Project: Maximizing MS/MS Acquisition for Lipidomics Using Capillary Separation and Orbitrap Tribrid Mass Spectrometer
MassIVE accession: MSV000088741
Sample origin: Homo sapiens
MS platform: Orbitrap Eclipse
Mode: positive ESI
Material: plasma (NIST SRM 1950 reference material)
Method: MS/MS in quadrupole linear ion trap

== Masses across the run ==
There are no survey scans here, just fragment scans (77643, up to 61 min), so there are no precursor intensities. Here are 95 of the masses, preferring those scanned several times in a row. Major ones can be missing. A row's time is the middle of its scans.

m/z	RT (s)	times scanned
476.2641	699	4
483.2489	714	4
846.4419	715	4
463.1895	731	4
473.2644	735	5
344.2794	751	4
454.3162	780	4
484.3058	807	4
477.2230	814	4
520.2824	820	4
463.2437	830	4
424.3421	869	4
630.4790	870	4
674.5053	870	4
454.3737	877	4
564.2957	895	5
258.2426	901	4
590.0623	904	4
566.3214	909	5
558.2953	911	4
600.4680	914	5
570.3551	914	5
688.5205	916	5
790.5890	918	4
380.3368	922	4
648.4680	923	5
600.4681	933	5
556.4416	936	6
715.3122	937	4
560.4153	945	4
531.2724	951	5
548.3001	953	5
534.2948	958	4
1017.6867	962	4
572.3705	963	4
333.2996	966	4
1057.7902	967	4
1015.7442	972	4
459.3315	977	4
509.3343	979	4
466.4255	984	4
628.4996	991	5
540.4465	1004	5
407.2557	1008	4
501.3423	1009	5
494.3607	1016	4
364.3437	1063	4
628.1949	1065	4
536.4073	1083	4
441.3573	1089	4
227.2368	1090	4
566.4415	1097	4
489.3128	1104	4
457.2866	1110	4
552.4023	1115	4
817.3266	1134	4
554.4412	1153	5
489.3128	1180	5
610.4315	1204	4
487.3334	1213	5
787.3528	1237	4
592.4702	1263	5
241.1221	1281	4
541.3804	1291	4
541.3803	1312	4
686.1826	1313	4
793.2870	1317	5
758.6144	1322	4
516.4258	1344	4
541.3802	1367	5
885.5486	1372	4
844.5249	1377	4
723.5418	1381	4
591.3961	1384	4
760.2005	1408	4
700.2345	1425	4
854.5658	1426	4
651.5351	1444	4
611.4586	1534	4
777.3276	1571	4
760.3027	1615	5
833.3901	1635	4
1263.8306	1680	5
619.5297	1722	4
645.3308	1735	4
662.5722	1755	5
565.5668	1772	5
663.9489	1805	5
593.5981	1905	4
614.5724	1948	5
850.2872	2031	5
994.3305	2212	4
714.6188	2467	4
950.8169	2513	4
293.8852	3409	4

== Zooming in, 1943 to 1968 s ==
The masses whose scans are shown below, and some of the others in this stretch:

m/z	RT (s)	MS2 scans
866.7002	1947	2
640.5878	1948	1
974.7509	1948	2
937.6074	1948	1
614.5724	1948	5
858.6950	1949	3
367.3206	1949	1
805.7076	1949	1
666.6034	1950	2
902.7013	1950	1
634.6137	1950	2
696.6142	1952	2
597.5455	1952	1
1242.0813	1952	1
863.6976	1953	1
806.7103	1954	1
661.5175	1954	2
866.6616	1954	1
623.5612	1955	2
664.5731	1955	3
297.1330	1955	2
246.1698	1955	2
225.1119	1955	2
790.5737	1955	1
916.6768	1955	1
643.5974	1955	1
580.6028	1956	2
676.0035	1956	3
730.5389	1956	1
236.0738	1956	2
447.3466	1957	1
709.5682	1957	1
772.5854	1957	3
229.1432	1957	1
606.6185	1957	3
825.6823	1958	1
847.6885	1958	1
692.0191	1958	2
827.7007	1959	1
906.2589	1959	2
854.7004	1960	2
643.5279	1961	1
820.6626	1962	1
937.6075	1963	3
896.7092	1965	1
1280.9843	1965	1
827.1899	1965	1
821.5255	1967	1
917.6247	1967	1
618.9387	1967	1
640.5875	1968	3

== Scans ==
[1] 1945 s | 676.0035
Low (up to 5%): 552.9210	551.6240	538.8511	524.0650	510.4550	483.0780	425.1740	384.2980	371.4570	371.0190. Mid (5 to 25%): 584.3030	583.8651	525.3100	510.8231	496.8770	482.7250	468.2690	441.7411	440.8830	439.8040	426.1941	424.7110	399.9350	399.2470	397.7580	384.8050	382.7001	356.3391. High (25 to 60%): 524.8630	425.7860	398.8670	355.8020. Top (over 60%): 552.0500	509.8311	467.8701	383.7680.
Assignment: Reads as inorganic or metal-containing ion. (p = 0.65)

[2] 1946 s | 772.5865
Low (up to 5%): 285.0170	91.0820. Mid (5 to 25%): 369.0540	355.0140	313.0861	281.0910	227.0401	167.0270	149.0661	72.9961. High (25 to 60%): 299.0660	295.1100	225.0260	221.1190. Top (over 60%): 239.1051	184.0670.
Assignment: Ion formula probably C43H83NO8P+.

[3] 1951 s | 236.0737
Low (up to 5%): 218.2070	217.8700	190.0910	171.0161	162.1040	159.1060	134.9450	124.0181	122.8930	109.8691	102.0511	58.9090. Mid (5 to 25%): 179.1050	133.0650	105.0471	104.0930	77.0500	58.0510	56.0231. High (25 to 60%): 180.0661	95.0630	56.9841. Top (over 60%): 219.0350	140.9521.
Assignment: Ion formula probably C12H14NO2S+.

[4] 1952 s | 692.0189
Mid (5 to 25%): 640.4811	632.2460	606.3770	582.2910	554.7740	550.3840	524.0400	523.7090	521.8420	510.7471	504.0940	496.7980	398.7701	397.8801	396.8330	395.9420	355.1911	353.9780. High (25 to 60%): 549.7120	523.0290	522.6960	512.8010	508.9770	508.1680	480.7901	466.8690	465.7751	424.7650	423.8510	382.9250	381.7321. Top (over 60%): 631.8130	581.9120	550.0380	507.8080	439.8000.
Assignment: Reads as inorganic or metal-containing ion. (p = 0.65)

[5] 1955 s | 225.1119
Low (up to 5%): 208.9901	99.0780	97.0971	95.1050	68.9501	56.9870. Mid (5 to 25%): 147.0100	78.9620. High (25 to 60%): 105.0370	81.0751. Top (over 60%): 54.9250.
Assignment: Ion formula C12H17O4+; adduct and structure open. A better scan would help confirm this. Some main peaks are unassigned, so the spectrum may be mixed.

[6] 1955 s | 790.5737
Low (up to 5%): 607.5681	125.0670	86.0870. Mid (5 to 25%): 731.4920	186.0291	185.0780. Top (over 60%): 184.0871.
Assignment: Ion formula probably C46H81NO7P+. (p = 0.55).
Assigned peaks: 184.0871: C13H12O+•

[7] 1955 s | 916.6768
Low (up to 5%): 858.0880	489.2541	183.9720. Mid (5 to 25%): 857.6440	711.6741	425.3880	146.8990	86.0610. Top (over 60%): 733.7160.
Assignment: Lipid PC 44:4 (C52H96NO8P, [M+Na]+); chains and positions are not fixed. Another ion of the same compound would help confirm this. (p = 0.92).
Assigned peaks: 733.7160: C50H94NaO+

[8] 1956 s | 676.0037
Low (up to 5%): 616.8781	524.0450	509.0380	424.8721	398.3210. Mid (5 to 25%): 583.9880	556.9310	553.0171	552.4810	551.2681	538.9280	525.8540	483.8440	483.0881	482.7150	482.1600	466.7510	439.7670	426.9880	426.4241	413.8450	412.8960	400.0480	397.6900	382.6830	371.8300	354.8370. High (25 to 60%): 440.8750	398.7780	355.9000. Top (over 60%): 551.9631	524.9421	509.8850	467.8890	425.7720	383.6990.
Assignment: Reads as inorganic or metal-containing ion. (p = 0.65)

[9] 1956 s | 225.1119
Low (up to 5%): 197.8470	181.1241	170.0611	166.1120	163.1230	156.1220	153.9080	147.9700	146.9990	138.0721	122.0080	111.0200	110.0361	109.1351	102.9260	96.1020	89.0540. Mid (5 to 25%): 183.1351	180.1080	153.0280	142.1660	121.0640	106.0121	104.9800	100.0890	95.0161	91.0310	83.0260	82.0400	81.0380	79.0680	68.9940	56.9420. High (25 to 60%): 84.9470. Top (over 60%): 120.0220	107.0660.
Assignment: Ion formula C12H17O4+; adduct and structure open. A better scan would help confirm this. Some main peaks are unassigned, so the spectrum may be mixed.

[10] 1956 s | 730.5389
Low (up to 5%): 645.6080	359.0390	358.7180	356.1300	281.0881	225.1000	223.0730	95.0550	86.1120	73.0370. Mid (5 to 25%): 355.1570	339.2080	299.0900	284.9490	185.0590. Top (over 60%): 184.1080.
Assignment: Ion formula probably C40H77NO8P+. (p = 0.74). Likely class: Glycerophospholipids.
Assigned peaks: 339.2080: C19H32O3P+ | 185.0590: C12H9O2+

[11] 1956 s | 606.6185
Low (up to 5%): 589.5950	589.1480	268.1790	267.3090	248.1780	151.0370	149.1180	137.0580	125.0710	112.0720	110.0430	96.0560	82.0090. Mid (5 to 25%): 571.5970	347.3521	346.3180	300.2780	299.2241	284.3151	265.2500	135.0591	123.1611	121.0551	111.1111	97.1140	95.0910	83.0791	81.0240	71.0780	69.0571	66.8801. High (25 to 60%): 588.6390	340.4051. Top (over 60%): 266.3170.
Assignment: Ion formula probably C40H80NO2+.

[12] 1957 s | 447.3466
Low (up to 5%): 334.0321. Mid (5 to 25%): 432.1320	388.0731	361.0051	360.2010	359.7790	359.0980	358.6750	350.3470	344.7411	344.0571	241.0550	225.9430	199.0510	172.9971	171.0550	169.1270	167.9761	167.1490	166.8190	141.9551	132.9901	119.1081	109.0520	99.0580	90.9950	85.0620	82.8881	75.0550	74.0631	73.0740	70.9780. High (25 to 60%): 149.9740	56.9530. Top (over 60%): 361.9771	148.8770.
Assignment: Ion formula probably C28H47O4+. Some main peaks are unassigned, so the spectrum may be mixed.

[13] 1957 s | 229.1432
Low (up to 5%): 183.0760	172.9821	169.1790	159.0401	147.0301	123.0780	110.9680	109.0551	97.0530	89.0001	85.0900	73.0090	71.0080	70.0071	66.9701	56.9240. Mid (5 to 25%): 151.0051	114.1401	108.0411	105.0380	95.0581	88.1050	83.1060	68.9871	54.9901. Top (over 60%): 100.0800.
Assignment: Ion formula probably C12H21O4+. Another ion of the same compound would help confirm this. Some main peaks are unassigned, so the spectrum may be mixed.

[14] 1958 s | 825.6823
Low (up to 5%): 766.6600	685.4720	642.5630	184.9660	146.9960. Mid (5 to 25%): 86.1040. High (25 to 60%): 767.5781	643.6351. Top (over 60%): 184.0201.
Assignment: Ion formula C46H95N2NaO6P+; adduct and structure open. Another ion of the same compound would help confirm this.

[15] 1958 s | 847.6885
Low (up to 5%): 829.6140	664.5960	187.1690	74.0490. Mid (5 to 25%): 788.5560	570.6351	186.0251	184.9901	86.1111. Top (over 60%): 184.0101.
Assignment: Ion formula probably C47H96N2O8P+. (p = 0.51).
Assigned peaks: 184.0101: C6H4N2O5+•

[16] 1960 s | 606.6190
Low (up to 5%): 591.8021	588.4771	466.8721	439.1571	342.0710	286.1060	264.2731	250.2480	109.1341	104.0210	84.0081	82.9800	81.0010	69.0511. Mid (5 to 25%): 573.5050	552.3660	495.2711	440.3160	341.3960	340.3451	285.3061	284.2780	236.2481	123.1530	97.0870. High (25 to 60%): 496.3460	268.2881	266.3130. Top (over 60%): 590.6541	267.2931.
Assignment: Ion formula C40H80NO2+; adduct and structure open. A better scan would help confirm this. Some main peaks are unassigned, so the spectrum may be mixed.

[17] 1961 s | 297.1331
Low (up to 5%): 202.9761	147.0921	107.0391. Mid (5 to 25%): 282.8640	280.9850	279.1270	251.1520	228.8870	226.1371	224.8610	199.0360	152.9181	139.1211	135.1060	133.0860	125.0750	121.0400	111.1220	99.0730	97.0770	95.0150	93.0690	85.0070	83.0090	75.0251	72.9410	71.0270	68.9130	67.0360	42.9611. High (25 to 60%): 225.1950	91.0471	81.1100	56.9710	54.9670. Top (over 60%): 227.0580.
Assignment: Formula: undetermined. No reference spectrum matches.

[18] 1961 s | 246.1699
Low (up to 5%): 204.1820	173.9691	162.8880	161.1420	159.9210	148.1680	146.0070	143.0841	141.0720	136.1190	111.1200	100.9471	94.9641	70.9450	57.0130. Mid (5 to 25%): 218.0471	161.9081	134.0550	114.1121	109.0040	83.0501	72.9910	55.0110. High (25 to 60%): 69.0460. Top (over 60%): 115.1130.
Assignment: Ion formula probably C12H24NO4+.

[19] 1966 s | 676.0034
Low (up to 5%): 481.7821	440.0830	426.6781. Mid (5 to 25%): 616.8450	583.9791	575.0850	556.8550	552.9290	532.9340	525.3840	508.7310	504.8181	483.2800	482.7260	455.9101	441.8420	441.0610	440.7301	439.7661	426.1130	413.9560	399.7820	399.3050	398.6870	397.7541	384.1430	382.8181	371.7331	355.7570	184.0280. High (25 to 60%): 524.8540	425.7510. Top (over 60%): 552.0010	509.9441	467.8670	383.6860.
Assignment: Reads as inorganic or metal-containing ion. (p = 0.65)

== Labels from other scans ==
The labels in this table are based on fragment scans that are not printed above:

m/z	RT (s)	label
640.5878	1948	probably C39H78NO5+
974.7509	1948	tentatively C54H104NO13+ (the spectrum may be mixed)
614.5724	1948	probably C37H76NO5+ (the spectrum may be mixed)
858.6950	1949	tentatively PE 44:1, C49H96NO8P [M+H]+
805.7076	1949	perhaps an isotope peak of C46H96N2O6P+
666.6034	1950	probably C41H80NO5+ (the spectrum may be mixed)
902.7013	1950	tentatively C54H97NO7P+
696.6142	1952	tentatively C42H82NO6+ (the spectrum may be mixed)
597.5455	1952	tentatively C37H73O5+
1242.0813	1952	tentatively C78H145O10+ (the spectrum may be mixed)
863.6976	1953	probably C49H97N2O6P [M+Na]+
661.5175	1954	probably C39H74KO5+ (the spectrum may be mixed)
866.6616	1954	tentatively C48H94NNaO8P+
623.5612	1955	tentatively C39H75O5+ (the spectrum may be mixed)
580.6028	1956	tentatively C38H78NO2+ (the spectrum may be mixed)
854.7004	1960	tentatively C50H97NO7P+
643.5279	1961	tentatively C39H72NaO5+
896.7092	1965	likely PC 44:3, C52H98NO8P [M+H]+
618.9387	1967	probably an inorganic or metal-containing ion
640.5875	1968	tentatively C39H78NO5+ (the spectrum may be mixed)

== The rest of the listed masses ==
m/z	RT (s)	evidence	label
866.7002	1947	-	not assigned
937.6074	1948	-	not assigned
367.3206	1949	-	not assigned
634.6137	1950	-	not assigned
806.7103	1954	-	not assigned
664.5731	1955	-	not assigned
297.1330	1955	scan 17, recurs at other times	not assigned (perhaps background, or a peak's tail)
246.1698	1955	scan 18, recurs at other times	tentatively C12H24NO4+ (perhaps background, or a peak's tail)
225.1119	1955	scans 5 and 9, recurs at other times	probably C12H17O4+ (the spectrum may be mixed) (perhaps background, or a peak's tail)
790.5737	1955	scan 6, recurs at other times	tentatively C46H81NO7P+ (perhaps background, or a peak's tail)
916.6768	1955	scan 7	likely PC 44:4, C52H96NO8P [M+Na]+
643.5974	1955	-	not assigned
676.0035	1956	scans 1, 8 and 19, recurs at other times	probably an inorganic or metal-containing ion (perhaps background, or a peak's tail)
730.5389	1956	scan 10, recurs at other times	tentatively C40H77NO8P+ (perhaps background, or a peak's tail)
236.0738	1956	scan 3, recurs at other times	tentatively C12H14NO2S+ (perhaps background, or a peak's tail)
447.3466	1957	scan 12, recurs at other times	tentatively C28H47O4+ (the spectrum may be mixed) (perhaps background, or a peak's tail)
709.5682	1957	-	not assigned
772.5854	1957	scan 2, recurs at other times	tentatively C43H83NO8P+ (perhaps background, or a peak's tail)
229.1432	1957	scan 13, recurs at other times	tentatively C12H21O4+ (the spectrum may be mixed) (perhaps background, or a peak's tail)
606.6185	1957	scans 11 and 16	tentatively C40H80NO2+
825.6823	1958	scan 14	probably C46H95N2NaO6P+
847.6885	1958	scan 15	tentatively C47H96N2O8P+
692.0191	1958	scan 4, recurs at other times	probably an inorganic or metal-containing ion (perhaps background, or a peak's tail)
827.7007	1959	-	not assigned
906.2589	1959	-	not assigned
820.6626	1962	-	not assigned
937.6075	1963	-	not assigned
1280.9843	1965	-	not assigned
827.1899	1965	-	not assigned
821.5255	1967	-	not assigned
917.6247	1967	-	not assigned